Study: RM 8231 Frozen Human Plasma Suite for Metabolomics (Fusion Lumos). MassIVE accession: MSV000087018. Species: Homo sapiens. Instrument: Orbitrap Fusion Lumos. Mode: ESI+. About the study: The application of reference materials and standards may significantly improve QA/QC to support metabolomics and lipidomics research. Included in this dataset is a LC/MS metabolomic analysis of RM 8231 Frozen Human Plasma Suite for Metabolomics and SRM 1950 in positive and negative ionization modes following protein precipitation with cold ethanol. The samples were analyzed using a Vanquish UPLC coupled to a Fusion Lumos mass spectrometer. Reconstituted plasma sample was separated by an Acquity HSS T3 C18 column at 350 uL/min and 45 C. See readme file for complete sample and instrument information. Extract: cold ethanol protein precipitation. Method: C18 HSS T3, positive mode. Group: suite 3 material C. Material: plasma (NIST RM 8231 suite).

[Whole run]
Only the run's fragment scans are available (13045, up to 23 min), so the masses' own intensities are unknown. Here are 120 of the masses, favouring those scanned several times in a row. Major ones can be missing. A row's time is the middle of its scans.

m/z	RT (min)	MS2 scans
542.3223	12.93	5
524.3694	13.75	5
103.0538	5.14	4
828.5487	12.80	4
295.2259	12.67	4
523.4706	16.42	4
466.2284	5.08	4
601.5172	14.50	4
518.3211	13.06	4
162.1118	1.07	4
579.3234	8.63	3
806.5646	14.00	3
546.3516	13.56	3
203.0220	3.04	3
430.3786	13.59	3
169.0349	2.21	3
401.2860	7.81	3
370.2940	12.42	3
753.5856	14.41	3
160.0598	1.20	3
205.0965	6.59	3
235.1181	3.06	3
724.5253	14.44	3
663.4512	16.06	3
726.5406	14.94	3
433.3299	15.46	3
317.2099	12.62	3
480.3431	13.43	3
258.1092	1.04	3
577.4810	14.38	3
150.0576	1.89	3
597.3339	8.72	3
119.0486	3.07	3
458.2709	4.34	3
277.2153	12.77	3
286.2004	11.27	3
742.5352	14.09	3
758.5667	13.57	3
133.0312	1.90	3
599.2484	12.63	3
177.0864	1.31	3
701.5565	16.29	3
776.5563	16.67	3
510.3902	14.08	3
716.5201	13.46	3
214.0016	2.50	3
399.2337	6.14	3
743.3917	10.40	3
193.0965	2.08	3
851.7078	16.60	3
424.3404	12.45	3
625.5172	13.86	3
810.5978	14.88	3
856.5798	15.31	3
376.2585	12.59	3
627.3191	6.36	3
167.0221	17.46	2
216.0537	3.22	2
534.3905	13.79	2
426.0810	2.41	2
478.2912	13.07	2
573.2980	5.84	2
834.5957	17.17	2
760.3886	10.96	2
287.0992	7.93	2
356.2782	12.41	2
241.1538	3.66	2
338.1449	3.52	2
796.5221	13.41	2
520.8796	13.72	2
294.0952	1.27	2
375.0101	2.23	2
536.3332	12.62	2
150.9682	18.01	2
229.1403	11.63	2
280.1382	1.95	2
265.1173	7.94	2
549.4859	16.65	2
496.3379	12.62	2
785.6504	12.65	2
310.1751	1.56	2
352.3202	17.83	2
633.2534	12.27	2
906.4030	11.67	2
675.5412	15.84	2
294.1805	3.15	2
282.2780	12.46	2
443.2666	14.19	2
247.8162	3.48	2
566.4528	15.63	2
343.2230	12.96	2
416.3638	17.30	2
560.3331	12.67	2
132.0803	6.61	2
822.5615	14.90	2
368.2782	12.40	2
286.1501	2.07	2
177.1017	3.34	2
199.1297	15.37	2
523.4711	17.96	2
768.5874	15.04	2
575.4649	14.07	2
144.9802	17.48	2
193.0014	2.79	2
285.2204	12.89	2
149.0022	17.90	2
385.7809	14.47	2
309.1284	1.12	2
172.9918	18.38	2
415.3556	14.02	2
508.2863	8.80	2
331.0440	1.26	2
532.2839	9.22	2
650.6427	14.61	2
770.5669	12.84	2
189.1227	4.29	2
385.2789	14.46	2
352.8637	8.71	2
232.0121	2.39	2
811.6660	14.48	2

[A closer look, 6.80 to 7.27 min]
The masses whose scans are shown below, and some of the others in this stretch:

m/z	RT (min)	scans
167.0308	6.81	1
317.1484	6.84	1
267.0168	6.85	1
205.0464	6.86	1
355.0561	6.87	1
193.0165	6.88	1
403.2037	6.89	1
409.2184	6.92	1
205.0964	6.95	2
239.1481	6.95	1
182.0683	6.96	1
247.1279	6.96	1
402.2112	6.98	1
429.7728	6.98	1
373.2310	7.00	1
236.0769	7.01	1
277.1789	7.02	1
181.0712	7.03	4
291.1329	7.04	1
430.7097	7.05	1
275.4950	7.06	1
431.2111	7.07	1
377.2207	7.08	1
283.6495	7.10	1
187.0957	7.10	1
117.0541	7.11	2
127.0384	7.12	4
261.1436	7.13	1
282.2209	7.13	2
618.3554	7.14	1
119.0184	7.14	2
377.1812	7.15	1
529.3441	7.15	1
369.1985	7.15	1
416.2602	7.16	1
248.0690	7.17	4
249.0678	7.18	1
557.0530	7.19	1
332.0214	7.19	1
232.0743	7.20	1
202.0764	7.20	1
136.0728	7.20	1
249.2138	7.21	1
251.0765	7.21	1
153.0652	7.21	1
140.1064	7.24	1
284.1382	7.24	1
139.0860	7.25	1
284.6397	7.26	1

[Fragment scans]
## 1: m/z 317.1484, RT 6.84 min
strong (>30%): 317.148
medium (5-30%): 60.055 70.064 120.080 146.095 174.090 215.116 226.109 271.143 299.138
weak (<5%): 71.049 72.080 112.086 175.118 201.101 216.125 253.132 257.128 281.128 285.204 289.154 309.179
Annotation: The ion is C17H21N2O4+.
Fragment ions:
  70.064 C4H8N+
  71.049 C4H7O+
  72.080 C4H10N+
  120.080 C8H10N+
  146.095 C10H12N+
  174.090 C11H12NO+
  201.101 C12H13N2O+
  215.116 C13H15N2O+
  216.125 C13H16N2O+•
  226.109 C14H14N2O+•
  253.132 C16H17N2O+
  257.128 C15H17N2O2+
  271.143 C16H19N2O2+
  281.128 C17H17N2O2+
  289.154 C16H21N2O3+
  299.138 C17H19N2O3+
  317.148 precursor

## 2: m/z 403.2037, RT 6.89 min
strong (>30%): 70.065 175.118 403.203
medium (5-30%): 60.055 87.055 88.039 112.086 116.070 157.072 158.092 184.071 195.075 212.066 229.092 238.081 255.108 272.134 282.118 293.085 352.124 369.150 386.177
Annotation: Ion C14H27N8O6+, likely [M+H]+ of C14H26N8O6; structure open. Likely class: Polypeptides.
Chance of each structure for C14H26N8O6 [M+H]+:
  Asn-Asn-Arg, NC(=O)CC(N)C(=O)NC(CC(N)=O)C(=O)NC(CCCN=C(N)N)C(=O)O 46%
  none of these 54%
Fragment ions:
  70.065 C4H8N+
  87.055 C3H7N2O+
  88.039 C3H6NO2+
  112.086 C5H10N3+
  116.070 C5H10NO2+
  157.072 C5H9N4O2+
  158.092 C6H12N3O2+
  175.118 C6H15N4O2+
  184.071 C7H10N3O3+
  195.075 C9H11N2O3+
  229.092 C8H13N4O4+
  238.081 C10H12N3O4+
  272.134 C10H18N5O4+
  282.118 C11H16N5O4+
  386.177 C14H24N7O6+
  403.203 precursor

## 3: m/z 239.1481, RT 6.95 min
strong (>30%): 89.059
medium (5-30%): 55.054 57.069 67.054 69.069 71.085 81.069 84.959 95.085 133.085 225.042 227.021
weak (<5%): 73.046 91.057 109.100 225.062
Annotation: The ion is C10H23O6+. Likely class: Organooxygen compounds. Possibly formed in the source.
Fragment ions:
  55.054 C4H7+
  57.069 C4H9+
  67.054 C5H7+
  69.069 C5H9+
  71.085 C5H11+
  81.069 C6H9+
  89.059 C4H9O2+
  95.085 C7H11+
  109.100 C8H13+
  133.085 C6H13O3+

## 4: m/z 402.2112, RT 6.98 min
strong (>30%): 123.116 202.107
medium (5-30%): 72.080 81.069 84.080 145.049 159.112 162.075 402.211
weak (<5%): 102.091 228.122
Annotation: Ion C19H32NO8+, likely [M+H]+ of C19H31NO8; structure open. Likely class: Carboxylic acids and derivatives.
Chance of each structure for C19H31NO8 [M+H]+:
  CC1(C)CC(OC(=O)CCC(=O)O)CC(C)(C)N1CCOC(=O)CCC(=O)O (in silico) 22%
  none of these 78%
Fragment ions:
  72.080 C4H10N+
  81.069 C6H9+
  84.080 C5H10N+
  102.091 C5H12NO+
  123.116 C9H15+
  145.049 C6H9O4+
  162.075 C6H12NO4+
  202.107 C9H16NO4+
  228.122 C11H18NO4+
  402.211 precursor

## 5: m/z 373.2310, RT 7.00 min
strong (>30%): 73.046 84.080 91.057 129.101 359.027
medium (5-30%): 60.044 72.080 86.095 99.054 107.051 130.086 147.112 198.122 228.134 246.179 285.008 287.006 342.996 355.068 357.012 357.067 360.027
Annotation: Likely metal adduct ion.

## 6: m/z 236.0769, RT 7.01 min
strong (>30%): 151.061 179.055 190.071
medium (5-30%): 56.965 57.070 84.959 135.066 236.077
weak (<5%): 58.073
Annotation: Ion C9H10N5O3+, likely [M+H]+ of C9H9N5O3; structure open.
Chance of each structure for C9H9N5O3 [M+H]+:
  Cn1cnc2c(C(=O)NCC(=O)O)ncnc21 (in silico) 13%
  none of these 87%
Fragment ions:
  135.066 C6H7N4+
  151.061 C6H7N4O+
  179.055 C7H7N4O2+
  190.071 C8H8N5O+
  236.077 precursor

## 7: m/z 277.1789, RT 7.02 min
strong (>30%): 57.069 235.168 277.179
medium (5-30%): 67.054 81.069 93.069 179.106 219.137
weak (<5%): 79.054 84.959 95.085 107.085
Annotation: Ion C17H25O3+, likely [M+H]+ of C17H24O3; structure open.
Chance of each structure for C17H24O3 [M+H]+:
  (2,6-ditert-butyl-4-formylphenyl) acetate, CC(=O)Oc1c(C(C)(C)C)cc(C=O)cc1C(C)(C)C 28%
  (2,4-ditert-butyl-6-formylphenyl) acetate, CC(=O)Oc1c(C=O)cc(C(C)(C)C)cc1C(C)(C)C 5%
  (3,6-ditert-butyl-2-formylphenyl) acetate, CC(=O)Oc1c(C(C)(C)C)ccc(C(C)(C)C)c1C=O 3%
  CC(=O)OC=C1C=C(C(C)(C)C)C(=O)C(C(C)(C)C)=C1 3%
  none of these 61%
Fragment ions:
  57.069 C4H9+
  67.054 C5H7+
  79.054 C6H7+
  81.069 C6H9+
  93.069 C7H9+
  95.085 C7H11+
  107.085 C8H11+
  179.106 C11H15O2+
  219.137 C14H19O2+
  235.168 C15H23O2+
  277.179 precursor

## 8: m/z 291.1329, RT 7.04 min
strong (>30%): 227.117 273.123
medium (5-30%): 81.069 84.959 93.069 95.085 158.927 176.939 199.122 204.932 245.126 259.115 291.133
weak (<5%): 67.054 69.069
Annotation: Ion C15H19N2O4+, likely [M+H]+ of C15H18N2O4; structure open.

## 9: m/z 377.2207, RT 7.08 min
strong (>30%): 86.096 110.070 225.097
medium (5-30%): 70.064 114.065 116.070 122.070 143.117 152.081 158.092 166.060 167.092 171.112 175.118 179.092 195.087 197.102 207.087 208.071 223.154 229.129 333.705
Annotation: Low-mass fragments fit 171.112 C8H15N2O2+, 167.092 C7H11N4O+, 158.092 C6H12N3O2+, 152.081 C7H10N3O+, 143.117 C7H15N2O+, 122.070 C6H8N3+, 116.070 C5H10NO2+, 114.065 C4H8N3O+, 110.070 C5H8N3+, 86.096 C5H12N+, 70.064 C4H8N+. Commonly read as 110.070 (histidine immonium), 86.096 (leucine or isoleucine immonium), 70.064 (proline immonium), though other structures fit. Formula candidates: C16H33N4O4S+ 0.28.

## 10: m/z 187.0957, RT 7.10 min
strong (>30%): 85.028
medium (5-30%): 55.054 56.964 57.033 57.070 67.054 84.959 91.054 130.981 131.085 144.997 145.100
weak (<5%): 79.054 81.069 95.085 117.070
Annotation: Ion C9H15O4+, likely [M+H]+ of C9H14O4; structure open.
Fragment ions:
  55.054 C4H7+
  57.033 C3H5O+
  57.070 C4H9+
  67.054 C5H7+
  79.054 C6H7+
  81.069 C6H9+
  85.028 C4H5O2+
  91.054 C7H7+
  95.085 C7H11+

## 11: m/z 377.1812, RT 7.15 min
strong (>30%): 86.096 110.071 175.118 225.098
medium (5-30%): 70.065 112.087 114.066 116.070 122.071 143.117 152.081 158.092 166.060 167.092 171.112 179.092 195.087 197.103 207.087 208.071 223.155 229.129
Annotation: Low-mass fragments fit 122.071 C6H8N3+, 116.070 C5H10NO2+, 114.066 C4H8N3O+, 112.087 C5H10N3+, 110.071 C5H8N3+, 86.096 C5H12N+, 70.065 C4H8N+. Commonly read as 110.071 (histidine immonium), 86.096 (leucine or isoleucine immonium), 70.065 (proline immonium), though other structures fit.

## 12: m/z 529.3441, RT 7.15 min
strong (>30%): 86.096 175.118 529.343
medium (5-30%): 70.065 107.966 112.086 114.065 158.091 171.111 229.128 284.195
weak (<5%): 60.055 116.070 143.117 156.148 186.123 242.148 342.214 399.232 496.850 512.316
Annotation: Ion C23H45N8O6+, likely [M+H]+ of C23H44N8O6; structure open. Likely class: Polypeptides.
Fragment ions:
  70.065 C4H8N+
  86.096 C5H12N+
  112.086 C5H10N3+
  114.065 C4H8N3O+
  116.070 C5H10NO2+
  143.117 C7H15N2O+
  156.148 C8H18N3+
  158.091 C6H12N3O2+
  171.111 C8H15N2O2+
  175.118 C6H15N4O2+
  229.128 C9H17N4O3+
  242.148 C11H20N3O3+
  284.195 C14H26N3O3+
  399.232 C17H31N6O5+
  512.316 C23H42N7O6+
  529.343 precursor

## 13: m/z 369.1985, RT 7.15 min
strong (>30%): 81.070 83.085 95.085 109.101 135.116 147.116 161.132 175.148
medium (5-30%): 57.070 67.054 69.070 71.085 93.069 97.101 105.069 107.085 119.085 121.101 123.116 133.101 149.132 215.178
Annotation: Formula candidates: C22H29N2OS+ 0.80. Top candidate: [M+H]+ of C22H28N2OS. If C22H29N2OS+: assigned product ions: 215.178 C16H23+, 175.148 C13H19+, 161.132 C12H17+, 149.132 C11H17+, 147.116 C11H15+, 135.116 C10H15+, 133.101 C10H13+, 123.116 C9H15+, 121.101 C9H13+, 119.085 C9H11+, 109.101 C8H13+, 107.085 C8H11+, 105.069 C8H9+, 97.101 C7H13+, 95.085 C7H11+, 93.069 C7H9+, 83.085 C6H11+, 81.070 C6H9+, 71.085 C5H11+, 69.070 C5H9+, 67.054 C5H7+, 57.070 C4H9+.

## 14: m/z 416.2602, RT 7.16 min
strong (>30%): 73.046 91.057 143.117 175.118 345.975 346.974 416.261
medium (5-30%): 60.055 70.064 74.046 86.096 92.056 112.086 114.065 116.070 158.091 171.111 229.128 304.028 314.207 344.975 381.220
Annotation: Low-mass fragments fit 171.111 C8H15N2O2+, 158.091 C6H12N3O2+, 143.117 C7H15N2O+, 116.070 C5H10NO2+, 114.065 C4H8N3O+, 112.086 C5H10N3+, 86.096 C5H12N+, 70.064 C4H8N+. Commonly read as 86.096 (leucine or isoleucine immonium), 70.064 (proline immonium), though other structures fit.

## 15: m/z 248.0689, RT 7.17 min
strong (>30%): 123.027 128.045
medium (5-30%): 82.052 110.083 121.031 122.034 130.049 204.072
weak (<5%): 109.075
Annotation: [M+H]+ of C8H13N3O4S, probably tinidazole, CCS(=O)(=O)CCn1c([N+](=O)[O-])cnc1C. Likely class: Azoles.
Chance of each structure for C8H13N3O4S [M+H]+:
  tinidazole, CCS(=O)(=O)CCn1c([N+](=O)[O-])cnc1C 72%
  none of these 28%
Fragment ions:
  109.075 C6H9N2+
  121.031 C4H9O2S+
  128.045 C4H6N3O2+

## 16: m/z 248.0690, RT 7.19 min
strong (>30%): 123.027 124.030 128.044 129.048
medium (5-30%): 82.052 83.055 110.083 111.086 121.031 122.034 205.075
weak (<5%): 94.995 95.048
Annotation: Tentatively tinidazole, CCS(=O)(=O)CCn1c([N+](=O)[O-])cnc1C (C8H13N3O4S, [M+H]+).
Chance of each structure for C8H13N3O4S [M+H]+:
  tinidazole, CCS(=O)(=O)CCn1c([N+](=O)[O-])cnc1C 56%
  none of these 44%
Fragment ions:
  121.031 C4H9O2S+
  122.034 C5H4N3O+
  128.044 C4H6N3O2+
  129.048 C5H9N2S+

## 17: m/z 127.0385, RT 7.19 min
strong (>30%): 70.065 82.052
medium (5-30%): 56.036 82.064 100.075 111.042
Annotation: Unassigned.

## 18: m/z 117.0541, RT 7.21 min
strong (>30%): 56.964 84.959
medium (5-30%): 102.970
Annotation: Best ion formula, uncertain: C5H9O3+. The call may need more than this one scan. Some main peaks are unassigned, so the spectrum may be mixed.

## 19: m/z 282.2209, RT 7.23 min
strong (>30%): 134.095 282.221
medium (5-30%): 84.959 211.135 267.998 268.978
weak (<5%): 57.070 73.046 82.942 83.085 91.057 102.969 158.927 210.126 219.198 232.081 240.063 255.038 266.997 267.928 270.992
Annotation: The ion is C20H28N+.

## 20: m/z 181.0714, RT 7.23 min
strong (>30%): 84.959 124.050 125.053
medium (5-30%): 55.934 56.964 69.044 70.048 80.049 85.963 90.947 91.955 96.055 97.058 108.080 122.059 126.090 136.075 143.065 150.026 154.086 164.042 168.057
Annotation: Best ion formula, uncertain: C7H9N4O2+. A better scan would help confirm this. Some main peaks are unassigned, so the spectrum may be mixed.

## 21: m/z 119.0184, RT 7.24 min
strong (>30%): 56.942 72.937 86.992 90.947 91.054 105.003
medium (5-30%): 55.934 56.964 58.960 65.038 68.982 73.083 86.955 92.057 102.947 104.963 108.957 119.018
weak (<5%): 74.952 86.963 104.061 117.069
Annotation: Likely inorganic or metal-containing ion.

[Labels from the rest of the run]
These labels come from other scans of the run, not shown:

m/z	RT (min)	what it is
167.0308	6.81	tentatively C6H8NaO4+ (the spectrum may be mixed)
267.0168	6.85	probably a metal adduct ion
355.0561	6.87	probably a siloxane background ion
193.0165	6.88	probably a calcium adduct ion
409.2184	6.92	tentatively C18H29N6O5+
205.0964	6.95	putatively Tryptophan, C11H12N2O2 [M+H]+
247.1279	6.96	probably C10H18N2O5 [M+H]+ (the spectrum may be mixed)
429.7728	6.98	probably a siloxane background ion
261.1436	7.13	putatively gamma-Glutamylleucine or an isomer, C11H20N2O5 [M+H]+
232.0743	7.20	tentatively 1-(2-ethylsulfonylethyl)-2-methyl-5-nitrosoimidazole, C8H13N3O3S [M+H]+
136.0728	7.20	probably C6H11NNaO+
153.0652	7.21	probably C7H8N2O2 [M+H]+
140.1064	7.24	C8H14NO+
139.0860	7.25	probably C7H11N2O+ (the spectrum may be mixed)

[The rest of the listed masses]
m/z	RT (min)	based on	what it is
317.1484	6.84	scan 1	C17H21N2O4+
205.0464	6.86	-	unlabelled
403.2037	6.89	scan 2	probably C14H26N8O6 [M+H]+
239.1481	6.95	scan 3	C10H23O6+
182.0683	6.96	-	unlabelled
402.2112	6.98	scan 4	probably C19H31NO8 [M+H]+
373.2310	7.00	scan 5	probably a metal adduct ion
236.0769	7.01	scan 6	probably C9H9N5O3 [M+H]+
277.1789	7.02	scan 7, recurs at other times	probably C17H24O3 [M+H]+ (perhaps background, or a peak's tail)
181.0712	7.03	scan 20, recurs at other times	tentatively C7H9N4O2+ (the spectrum may be mixed) (perhaps background, or a peak's tail)
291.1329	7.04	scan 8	probably C15H18N2O4 [M+H]+
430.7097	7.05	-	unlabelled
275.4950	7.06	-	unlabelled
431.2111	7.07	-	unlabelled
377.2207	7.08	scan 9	unlabelled
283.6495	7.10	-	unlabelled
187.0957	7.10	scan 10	probably C9H14O4 [M+H]+
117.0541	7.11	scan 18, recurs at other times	tentatively C5H9O3+ (the spectrum may be mixed) (perhaps background, or a peak's tail)
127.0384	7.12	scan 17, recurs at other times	unlabelled (perhaps background, or a peak's tail)
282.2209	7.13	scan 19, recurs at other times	probably C20H28N+ (perhaps background, or a peak's tail)
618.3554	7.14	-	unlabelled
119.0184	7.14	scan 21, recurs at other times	probably an inorganic or metal-containing ion (perhaps background, or a peak's tail)
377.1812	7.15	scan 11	unlabelled
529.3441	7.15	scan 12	probably C23H44N8O6 [M+H]+
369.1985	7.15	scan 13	unlabelled
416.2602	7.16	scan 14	unlabelled
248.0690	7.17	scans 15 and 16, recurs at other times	likely tinidazole, C8H13N3O4S [M+H]+ (perhaps background, or a peak's tail)
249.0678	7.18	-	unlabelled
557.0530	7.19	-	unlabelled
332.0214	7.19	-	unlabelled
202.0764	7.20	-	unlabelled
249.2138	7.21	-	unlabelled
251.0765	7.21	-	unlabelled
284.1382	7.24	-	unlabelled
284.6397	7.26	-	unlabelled